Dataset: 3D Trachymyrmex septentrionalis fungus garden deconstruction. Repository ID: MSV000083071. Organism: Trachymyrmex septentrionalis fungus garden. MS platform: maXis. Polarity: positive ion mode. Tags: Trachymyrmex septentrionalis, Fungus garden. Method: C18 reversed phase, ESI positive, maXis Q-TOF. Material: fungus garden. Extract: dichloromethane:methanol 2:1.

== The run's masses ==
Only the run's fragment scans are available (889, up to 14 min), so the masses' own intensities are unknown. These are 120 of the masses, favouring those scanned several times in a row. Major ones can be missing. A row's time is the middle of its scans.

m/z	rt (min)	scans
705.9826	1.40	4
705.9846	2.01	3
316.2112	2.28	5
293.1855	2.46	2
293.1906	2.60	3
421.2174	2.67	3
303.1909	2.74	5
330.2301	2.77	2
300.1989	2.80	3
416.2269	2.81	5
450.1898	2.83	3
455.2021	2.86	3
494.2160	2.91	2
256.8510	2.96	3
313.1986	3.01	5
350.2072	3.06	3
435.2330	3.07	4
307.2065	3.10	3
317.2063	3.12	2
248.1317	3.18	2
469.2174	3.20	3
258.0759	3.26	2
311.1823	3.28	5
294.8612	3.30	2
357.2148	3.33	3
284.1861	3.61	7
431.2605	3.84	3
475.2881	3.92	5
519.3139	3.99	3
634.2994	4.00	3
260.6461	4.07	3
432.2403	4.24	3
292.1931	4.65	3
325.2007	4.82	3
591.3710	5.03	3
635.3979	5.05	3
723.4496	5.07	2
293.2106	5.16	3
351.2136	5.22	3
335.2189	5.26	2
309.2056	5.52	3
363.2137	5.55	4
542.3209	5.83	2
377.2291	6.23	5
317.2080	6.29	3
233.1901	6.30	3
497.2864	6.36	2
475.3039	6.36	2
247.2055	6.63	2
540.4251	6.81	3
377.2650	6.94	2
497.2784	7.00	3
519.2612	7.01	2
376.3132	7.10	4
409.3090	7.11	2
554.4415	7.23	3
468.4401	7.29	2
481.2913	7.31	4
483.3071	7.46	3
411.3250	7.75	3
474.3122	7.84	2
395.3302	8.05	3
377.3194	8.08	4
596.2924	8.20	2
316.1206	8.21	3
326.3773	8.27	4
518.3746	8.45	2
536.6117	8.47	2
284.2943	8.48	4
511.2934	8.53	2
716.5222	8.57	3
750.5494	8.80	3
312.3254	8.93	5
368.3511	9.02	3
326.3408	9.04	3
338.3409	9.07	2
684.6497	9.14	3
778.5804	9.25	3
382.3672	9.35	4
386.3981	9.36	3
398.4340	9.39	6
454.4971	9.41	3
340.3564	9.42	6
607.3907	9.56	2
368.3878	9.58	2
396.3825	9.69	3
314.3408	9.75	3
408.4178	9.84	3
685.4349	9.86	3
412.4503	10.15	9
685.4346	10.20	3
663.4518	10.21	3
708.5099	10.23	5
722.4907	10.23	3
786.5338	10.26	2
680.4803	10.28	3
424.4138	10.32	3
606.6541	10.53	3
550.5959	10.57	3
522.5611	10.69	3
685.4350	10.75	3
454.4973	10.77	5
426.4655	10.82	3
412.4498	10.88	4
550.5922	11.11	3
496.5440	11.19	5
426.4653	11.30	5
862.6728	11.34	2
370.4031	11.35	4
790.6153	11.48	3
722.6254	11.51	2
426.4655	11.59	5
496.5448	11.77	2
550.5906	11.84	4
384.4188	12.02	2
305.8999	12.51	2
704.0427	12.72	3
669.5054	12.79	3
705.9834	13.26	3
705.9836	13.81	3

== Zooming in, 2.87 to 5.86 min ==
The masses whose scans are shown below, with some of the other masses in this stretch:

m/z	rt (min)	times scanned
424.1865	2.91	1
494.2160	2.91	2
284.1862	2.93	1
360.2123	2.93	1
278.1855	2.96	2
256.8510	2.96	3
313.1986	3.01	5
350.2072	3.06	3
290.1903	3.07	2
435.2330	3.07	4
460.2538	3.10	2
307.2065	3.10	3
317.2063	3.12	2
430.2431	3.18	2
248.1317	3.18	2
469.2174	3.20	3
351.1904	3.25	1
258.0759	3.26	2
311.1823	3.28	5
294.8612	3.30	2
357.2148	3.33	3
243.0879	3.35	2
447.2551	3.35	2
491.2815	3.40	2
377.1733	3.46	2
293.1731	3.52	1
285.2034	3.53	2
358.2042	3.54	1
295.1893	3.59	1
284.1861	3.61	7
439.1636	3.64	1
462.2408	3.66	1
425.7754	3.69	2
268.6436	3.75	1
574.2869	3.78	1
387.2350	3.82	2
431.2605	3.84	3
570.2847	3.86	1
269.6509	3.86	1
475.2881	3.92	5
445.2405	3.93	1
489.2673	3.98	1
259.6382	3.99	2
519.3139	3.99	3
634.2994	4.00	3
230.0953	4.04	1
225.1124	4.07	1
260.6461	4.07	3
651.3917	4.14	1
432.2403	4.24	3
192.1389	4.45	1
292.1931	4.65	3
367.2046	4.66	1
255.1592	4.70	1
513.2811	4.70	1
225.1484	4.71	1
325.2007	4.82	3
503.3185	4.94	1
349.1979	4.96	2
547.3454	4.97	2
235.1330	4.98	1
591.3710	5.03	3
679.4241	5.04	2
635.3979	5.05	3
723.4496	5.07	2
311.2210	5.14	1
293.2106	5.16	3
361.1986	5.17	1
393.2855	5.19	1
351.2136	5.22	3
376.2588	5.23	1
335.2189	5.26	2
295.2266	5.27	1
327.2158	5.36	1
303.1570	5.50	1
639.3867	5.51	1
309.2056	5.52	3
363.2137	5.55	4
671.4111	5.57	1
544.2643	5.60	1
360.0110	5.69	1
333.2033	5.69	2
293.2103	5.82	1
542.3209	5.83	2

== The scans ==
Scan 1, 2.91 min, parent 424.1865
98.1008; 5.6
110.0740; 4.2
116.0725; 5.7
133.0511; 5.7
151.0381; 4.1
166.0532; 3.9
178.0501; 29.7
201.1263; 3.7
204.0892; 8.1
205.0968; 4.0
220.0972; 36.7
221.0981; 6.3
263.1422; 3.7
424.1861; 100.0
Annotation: C23H26N3O5+; most likely C23H25N3O5 as [M+H]+. No structure assigned. This scan alone may not settle the call.
Peak formulas, by exact mass: 424.1861 precursor | 220.0972 C12H14NO3+ | 205.0968 C11H13N2O2+ | 204.0892 C11H12N2O2+• | 201.1263 C12H15N3+• | 178.0501 C9H8NO3+ | 166.0532 C11H6N2+• | 151.0381 C6H5N3O2+• | 133.0511 C5H9O4+

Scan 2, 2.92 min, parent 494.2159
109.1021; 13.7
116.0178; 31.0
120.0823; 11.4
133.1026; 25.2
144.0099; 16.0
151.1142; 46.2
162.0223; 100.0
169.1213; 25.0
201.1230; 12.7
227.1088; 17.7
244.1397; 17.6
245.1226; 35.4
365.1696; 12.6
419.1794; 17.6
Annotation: C20H36N3O9S+; most likely C20H35N3O9S as [M+H]+. No structure assigned. Class: Carboxylic acids and derivatives. This scan alone may not settle the call.
Peak formulas, by exact mass: 245.1226 C12H21O3S+ | 227.1088 C15H15O2+ | 201.1230 C9H17N2O3+ | 162.0223 C5H8NO3S+ | 133.1026 C10H13+ | 120.0823 C8H10N+ | 116.0178 C4H6NOS+ | 109.1021 C8H13+
Chance of each structure for C20H35N3O9S [M+H]+: 0.14 NC(CCC(=O)NC(CSC(CCCCCCCO)CC(=O)O)C(=O)NCC(=O)O)C(=O)O (in silico) | 0.86 not listed

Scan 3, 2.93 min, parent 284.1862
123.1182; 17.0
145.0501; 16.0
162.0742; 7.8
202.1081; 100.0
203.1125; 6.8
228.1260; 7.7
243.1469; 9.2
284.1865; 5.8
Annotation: Tentative composition C15H26NO4+. This scan alone may not settle the call.
Peak formulas, by exact mass: 284.1865 precursor | 202.1081 C9H16NO4+ (C6H10 lost) | 145.0501 C6H9O4+ (C9H17N lost) | 123.1182 C9H15+ (C6H11NO4 lost)

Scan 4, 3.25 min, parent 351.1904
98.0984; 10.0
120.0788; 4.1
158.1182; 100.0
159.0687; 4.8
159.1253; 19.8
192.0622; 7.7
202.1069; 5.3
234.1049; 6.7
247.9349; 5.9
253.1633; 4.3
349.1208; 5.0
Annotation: Tentative composition C18H27N2O5+.
Peak formulas, by exact mass: 202.1069 C9H16NO4+ (C9H11NO lost) | 158.1182 C8H16NO2+ (C10H11NO3 lost)
Chance of each structure for C18H26N2O5 [M+H]+: 0.10 CC(C)CC(NC(C)C(=O)O)C(=O)NC(Cc1ccccc1)C(=O)O | 0.90 not listed

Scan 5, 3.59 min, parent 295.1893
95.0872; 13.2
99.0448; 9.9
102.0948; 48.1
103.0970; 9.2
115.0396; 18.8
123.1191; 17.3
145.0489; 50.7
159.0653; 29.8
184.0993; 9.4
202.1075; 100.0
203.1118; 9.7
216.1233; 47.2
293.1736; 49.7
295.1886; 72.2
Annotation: Fragments with one fitting formula: 115.0396 C5H7O3+, 99.0448 C5H7O2+.

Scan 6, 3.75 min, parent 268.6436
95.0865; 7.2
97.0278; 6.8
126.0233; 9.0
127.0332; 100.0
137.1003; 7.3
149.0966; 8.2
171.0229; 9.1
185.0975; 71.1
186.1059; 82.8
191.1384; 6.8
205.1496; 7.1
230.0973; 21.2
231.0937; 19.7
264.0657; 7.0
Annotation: Unassigned.

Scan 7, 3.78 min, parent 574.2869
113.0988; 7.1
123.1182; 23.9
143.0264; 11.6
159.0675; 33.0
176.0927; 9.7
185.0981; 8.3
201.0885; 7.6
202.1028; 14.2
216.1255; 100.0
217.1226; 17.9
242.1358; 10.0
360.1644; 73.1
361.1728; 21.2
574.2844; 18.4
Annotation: Tentative composition C27H44NO12+. This scan alone may not settle the call.
Peak formulas, by exact mass: 574.2844 precursor | 361.1728 C13H29O11+ | 217.1226 C14H17O2+ | 176.0927 C7H14NO4+ | 159.0675 C10H9NO+• | 123.1182 C9H15+

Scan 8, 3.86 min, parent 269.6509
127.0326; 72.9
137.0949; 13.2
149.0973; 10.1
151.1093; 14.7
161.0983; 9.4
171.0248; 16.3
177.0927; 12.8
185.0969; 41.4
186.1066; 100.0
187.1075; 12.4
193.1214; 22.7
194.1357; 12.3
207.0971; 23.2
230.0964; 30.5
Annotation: Unknown.

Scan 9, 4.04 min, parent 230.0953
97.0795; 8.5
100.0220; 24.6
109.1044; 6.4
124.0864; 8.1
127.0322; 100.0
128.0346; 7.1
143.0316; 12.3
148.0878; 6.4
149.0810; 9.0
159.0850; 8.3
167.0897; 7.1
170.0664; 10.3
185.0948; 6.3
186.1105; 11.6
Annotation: Composition C9H16N3O2S+; not identified further. This scan alone may not settle the call.
Peak formulas, by exact mass: 159.0850 C8H15OS+ (CHN3O lost) | 148.0878 C8H10N3+ | 127.0322 C5H7N2S+ (C4H9NO2 lost) | 124.0864 C6H10N3+ (C3H6O2S lost) | 100.0220 C4H6NS+ (C5H10N2O2 lost)

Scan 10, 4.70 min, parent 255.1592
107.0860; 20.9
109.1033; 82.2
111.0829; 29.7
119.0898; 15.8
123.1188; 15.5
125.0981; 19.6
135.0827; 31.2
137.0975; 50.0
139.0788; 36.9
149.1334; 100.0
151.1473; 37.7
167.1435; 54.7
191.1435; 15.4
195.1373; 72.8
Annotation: Composition C14H23O4+; not identified further. This scan alone may not settle the call.

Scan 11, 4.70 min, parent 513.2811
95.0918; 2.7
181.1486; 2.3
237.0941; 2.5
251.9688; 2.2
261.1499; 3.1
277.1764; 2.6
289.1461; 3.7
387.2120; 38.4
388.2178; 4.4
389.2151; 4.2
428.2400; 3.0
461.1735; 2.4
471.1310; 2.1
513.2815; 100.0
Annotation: Tentative composition C28H42NaO7+. This scan alone may not settle the call.

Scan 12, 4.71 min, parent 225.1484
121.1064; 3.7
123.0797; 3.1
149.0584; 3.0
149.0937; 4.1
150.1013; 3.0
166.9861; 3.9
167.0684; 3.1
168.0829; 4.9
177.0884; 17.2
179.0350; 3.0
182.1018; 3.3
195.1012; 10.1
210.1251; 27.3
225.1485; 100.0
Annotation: Tentative composition C13H21O3+.

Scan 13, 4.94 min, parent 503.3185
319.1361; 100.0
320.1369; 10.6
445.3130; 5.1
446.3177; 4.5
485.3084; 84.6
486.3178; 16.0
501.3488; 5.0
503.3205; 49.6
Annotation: C24H48NaO9+; most likely C24H48O9 as [M+Na]+. No structure assigned.
Peak formulas, by exact mass: 503.3205 precursor | 485.3084 C24H46NaO8+ (H2O lost) | 445.3130 C22H46NaO7+ (C2H2O2 lost) | 319.1361 C12H24NaO8+ (C12H24O lost)

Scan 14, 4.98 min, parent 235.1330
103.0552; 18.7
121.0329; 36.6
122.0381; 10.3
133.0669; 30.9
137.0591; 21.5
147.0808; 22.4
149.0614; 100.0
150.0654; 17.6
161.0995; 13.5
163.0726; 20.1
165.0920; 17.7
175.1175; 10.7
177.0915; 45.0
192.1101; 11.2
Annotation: Composition C14H19O3+; not identified further. This scan alone may not settle the call. Much of the strong signal is not assigned to this ion.

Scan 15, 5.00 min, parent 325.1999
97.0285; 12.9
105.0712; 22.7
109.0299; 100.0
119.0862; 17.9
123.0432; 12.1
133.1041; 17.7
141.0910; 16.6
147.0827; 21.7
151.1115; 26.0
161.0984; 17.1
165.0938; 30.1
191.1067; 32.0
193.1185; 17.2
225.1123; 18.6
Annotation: Tentative composition C18H29O5+.
Peak formulas, by exact mass: 225.1123 C12H17O4+ (C6H12O lost) | 191.1067 C12H15O2+ (C6H14O3 lost) | 151.1115 C10H15O+ (C8H14O4 lost) | 141.0910 C8H13O2+ (C10H16O3 lost) | 119.0862 C9H11+ | 109.0299 C6H5O2+ | 105.0712 C8H9+ | 97.0285 C5H5O2+

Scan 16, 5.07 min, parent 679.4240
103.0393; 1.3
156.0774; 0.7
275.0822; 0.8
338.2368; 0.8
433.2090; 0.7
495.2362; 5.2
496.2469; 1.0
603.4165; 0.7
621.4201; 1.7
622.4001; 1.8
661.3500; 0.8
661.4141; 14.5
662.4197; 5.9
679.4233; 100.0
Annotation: Mass differences fit H2O to 661.4141. Fragments with one fitting formula: 103.0393 C4H7O3+.

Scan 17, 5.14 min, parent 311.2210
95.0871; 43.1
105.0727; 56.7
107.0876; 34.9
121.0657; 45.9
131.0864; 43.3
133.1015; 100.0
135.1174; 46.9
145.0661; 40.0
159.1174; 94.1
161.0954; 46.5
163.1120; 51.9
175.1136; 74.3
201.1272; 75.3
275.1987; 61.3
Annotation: Composition C18H31O4+; not identified further.

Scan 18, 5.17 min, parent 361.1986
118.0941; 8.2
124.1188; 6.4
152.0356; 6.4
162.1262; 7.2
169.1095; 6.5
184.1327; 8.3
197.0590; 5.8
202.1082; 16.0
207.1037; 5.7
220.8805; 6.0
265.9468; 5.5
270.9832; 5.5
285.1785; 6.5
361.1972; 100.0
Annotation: Tentative composition C19H30NaO5+. This ion alone may not settle the call.

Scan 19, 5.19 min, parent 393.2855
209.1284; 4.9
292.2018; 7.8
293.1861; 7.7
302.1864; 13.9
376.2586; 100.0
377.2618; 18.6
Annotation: [M+NH4]+ of C21H33N3O3; best candidate, uncertain: CC(C)(C)C(=O)Nc1cc(NC(=O)C(C)(C)C)cc(NC(=O)C(C)(C)C)c1.
Peak formulas, by exact mass: 376.2586 C21H34N3O3+ (NH3 lost) | 293.1861 C16H25N2O3+ (C5H12N2 lost) | 292.2018 C16H26N3O2+ (C5H11NO lost) | 209.1284 C11H17N2O2+ (C10H20N2O lost)
Chance of each structure for C21H33N3O3 [M+NH4]+: 0.67 CC(C)(C)C(=O)Nc1cc(NC(=O)C(C)(C)C)cc(NC(=O)C(C)(C)C)c1 | 0.05 N-[3,5-bis(2-methylbutanoylamino)phenyl]-2-methylbutanamide, CCC(C)C(=O)Nc1cc(NC(=O)C(C)CC)cc(NC(=O)C(C)CC)c1 | 0.28 not listed

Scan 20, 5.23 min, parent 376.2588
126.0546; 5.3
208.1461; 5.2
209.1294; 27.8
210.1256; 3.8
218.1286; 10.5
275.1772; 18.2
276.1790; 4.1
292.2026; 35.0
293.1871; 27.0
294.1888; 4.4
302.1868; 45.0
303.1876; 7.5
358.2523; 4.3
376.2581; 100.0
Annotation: Appears at about the same time as scan 19, and the two masses fit one molecule, C21H33N3O3, as [M+NH4]+ there and [M+H]+ here. [M+H]+ of C21H33N3O3; best candidate, uncertain: CC(C)(C)C(=O)Nc1cc(NC(=O)C(C)(C)C)cc(NC(=O)C(C)(C)C)c1. Class: Benzene and substituted derivatives.
Peak formulas, by exact mass: 376.2581 precursor | 358.2523 C21H32N3O2+ (H2O lost) | 302.1868 C17H24N3O2+ (C4H10O lost) | 293.1871 C16H25N2O3+ (C5H9N lost) | 292.2026 C16H26N3O2+ (C5H8O lost) | 275.1772 C16H23N2O2+ (C5H11NO lost) | 218.1286 C12H16N3O+ (C9H18O2 lost) | 209.1294 C11H17N2O2+ (C10H17NO lost) | 208.1461 C11H18N3O+ (C10H16O2 lost) | 126.0546 C6H8NO2+
Chance of each structure for C21H33N3O3 [M+H]+: 0.69 CC(C)(C)C(=O)Nc1cc(NC(=O)C(C)(C)C)cc(NC(=O)C(C)(C)C)c1 | 0.31 not listed

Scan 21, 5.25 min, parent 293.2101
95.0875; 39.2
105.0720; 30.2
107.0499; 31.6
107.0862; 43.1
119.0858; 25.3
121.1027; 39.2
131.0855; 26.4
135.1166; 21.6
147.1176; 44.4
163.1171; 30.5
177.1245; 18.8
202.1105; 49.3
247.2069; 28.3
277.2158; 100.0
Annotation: Tentative composition C18H29O3+.

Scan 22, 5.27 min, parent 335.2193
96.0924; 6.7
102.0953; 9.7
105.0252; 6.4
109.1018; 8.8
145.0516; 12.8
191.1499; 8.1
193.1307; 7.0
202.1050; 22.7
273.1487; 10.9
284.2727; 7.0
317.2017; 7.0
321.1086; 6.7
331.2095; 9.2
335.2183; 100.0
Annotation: Tentative composition C18H32NaO4+. This scan alone may not settle the call.

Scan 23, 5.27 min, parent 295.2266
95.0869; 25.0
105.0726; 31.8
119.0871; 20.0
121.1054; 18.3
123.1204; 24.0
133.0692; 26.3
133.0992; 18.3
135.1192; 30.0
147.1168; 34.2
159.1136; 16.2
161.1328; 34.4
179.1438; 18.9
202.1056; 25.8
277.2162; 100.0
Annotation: Composition C18H31O3+; not identified further. Much of the strong signal is not assigned to this ion.

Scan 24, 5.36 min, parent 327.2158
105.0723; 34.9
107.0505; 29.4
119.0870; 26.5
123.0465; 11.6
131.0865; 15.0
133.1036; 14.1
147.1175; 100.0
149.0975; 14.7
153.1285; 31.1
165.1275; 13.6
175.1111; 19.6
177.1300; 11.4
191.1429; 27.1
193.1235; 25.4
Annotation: C18H31O5+; most likely C18H30O5 as [M+H]+. No structure assigned.
Peak formulas, by exact mass: 193.1235 C12H17O2+ (C6H14O3 lost) | 191.1429 C13H19O+ (C5H12O4 lost) | 165.1275 C11H17O+ (C7H14O4 lost) | 153.1285 C10H17O+ (C8H14O4 lost) | 149.0975 C10H13O+ (C8H18O4 lost) | 147.1175 C11H15+ (C7H16O5 lost) | 131.0865 C10H11+ | 119.0870 C9H11+ | 107.0505 C7H7O+

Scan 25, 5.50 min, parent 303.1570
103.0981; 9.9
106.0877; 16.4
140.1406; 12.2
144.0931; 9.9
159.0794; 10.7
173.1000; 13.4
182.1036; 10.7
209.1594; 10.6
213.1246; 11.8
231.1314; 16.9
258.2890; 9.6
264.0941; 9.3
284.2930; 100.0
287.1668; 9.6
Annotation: Fragments with one fitting formula: 106.0877 C4H12NO2+, 103.0981 C3H11N4+.

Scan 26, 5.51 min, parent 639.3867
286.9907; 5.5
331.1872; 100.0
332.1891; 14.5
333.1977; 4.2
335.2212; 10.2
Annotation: Tentative composition C36H56NaO8+. This scan alone may not settle the call.
Peak formulas, by exact mass: 331.1872 C18H28NaO4+

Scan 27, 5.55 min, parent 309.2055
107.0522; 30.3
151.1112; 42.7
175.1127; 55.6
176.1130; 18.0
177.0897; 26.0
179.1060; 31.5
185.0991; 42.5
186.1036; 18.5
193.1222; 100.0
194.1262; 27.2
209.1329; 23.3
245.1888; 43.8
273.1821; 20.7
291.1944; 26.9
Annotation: Composition C18H29O4+; not identified further. This scan alone may not settle the call.

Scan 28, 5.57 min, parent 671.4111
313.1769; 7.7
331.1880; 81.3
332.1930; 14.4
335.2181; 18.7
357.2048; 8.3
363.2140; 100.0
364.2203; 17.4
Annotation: Tentative composition C37H60NaO9+.
Peak formulas, by exact mass: 357.2048 C20H30NaO4+ | 335.2181 C18H32NaO4+ | 331.1880 C18H28NaO4+ | 313.1769 C18H26NaO3+

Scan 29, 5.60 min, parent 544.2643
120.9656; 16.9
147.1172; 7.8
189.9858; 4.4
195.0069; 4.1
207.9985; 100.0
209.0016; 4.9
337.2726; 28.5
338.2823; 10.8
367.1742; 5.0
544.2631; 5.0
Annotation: C24H44NNaO9P+; most likely C24H44NO9P as [M+Na]+. No structure assigned.
Peak formulas, by exact mass: 544.2631 precursor | 207.9985 C3H8NNaO6P+ | 147.1172 C11H15+

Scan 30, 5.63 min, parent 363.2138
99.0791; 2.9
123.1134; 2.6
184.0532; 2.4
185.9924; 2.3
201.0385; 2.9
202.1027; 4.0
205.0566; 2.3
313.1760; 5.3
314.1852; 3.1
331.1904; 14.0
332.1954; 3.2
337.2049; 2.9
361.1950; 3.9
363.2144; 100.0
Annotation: Tentative composition C19H32NaO5+.

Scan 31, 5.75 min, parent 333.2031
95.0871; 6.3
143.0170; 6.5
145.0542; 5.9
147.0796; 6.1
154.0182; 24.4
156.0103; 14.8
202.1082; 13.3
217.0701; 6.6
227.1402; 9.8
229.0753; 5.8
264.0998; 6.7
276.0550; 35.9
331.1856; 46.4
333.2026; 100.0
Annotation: Composition C18H30NaO4+; not identified further. This ion alone may not settle the call.

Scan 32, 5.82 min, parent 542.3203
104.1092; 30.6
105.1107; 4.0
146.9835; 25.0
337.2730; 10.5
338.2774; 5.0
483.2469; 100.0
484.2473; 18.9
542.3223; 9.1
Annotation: C26H50NNaO7P+; most likely C26H50NO7P as [M+Na]+. No structure assigned.
Peak formulas, by exact mass: 542.3223 precursor | 483.2469 C23H41NaO7P+ (C3H9N lost)

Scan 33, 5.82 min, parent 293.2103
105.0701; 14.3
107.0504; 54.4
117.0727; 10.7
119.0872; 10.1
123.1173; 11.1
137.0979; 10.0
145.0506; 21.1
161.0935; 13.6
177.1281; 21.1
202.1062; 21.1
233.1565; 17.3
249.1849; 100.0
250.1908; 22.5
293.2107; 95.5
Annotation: Tentative composition C18H29O3+.
Peak formulas, by exact mass: 293.2107 precursor | 249.1849 C16H25O2+ (C2H4O lost) | 177.1281 C12H17O+ (C6H12O2 lost) | 123.1173 C9H15+ (C9H14O3 lost) | 107.0504 C7H7O+ (C11H22O2 lost) | 105.0701 C8H9+ (C10H20O3 lost)

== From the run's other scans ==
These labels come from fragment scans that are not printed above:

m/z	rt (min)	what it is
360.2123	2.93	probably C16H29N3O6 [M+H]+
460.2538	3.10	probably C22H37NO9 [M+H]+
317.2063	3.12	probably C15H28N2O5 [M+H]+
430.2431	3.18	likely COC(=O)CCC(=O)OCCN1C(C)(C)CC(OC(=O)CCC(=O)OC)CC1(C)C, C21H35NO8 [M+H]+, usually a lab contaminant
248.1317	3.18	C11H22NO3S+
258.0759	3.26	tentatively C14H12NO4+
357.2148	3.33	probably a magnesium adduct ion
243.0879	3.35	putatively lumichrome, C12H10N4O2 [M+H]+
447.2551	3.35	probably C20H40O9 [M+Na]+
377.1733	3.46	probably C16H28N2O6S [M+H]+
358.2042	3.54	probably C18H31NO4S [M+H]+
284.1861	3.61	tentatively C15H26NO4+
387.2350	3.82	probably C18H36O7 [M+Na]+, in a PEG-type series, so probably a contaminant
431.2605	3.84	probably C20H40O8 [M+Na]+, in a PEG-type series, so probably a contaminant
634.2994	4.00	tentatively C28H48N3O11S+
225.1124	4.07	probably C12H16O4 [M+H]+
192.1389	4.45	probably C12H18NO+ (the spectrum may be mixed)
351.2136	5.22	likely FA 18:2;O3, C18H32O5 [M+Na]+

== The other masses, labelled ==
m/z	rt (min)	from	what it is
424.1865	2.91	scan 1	probably C23H25N3O5 [M+H]+
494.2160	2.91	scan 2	probably C20H35N3O9S [M+H]+
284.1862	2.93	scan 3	tentatively C15H26NO4+
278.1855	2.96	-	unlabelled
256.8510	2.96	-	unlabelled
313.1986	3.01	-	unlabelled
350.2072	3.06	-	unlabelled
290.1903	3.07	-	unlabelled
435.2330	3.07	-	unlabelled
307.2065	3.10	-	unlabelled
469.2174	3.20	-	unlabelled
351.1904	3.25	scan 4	tentatively C18H27N2O5+
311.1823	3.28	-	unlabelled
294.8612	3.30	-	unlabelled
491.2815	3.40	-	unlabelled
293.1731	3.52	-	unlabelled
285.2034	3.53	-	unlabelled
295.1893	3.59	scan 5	unlabelled
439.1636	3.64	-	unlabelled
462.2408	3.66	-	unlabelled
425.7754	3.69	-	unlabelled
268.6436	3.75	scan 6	unlabelled
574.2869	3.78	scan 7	tentatively C27H44NO12+
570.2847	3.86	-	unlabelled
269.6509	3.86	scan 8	unlabelled
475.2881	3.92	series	likely a PEG-type polymer or detergent, in a series with steps of C2H4O
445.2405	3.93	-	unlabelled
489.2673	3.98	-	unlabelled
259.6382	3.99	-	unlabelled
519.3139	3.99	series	likely a PEG-type polymer or detergent, in a series with steps of C2H4O
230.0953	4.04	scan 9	probably C9H16N3O2S+
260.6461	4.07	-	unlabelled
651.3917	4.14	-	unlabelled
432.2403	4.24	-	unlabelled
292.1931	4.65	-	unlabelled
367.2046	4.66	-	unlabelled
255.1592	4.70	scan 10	probably C14H23O4+
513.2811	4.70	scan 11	tentatively C28H42NaO7+
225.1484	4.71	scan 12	tentatively C13H21O3+
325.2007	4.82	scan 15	tentatively C18H29O5+
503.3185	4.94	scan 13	probably C24H48O9 [M+Na]+, in a PEG-type series, so probably a contaminant
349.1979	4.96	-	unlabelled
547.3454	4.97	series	likely a PEG-type polymer or detergent, in a series with steps of C2H4O
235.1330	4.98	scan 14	probably C14H19O3+ (the spectrum may be mixed)
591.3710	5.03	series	likely a PEG-type polymer or detergent, in a series with steps of C2H4O
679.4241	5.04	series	likely a PEG-type polymer or detergent, in a series with steps of C2H4O
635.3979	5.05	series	likely a PEG-type polymer or detergent, in a series with steps of C2H4O
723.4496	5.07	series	likely a PEG-type polymer or detergent, in a series with steps of C2H4O
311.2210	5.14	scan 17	probably C18H31O4+
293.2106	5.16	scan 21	tentatively C18H29O3+
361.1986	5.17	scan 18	tentatively C19H30NaO5+
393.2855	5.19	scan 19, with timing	probably [M+NH4]+ of the molecule that gives 376.2588 (C21H33N3O3), usually a lab contaminant
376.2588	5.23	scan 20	tentatively CC(C)(C)C(=O)Nc1cc(NC(=O)C(C)(C)C)cc(NC(=O)C(C)(C)C)c1, C21H33N3O3 [M+H]+, usually a lab contaminant
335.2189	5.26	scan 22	tentatively C18H32NaO4+
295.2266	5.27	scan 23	probably C18H31O3+ (the spectrum may be mixed)
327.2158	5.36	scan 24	probably C18H30O5 [M+H]+
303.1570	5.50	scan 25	unlabelled
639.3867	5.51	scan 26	tentatively C36H56NaO8+
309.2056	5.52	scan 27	probably C18H29O4+
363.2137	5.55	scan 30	tentatively C19H32NaO5+
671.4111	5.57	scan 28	tentatively C37H60NaO9+
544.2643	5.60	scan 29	probably C24H44NO9P [M+Na]+
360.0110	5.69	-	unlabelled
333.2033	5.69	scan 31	probably C18H30NaO4+
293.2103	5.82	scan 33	tentatively C18H29O3+
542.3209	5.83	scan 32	probably C26H50NO7P [M+Na]+

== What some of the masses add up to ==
- At 5.23 min, 2 masses probably come from one molecule, tentatively CC(C)(C)C(=O)Nc1cc(NC(=O)C(C)(C)C)cc(NC(=O)C(C)(C)C)c1 (C21H33N3O3), usually a lab contaminant: 376.2588 [M+H]+ and 393.2855 [M+NH4]+.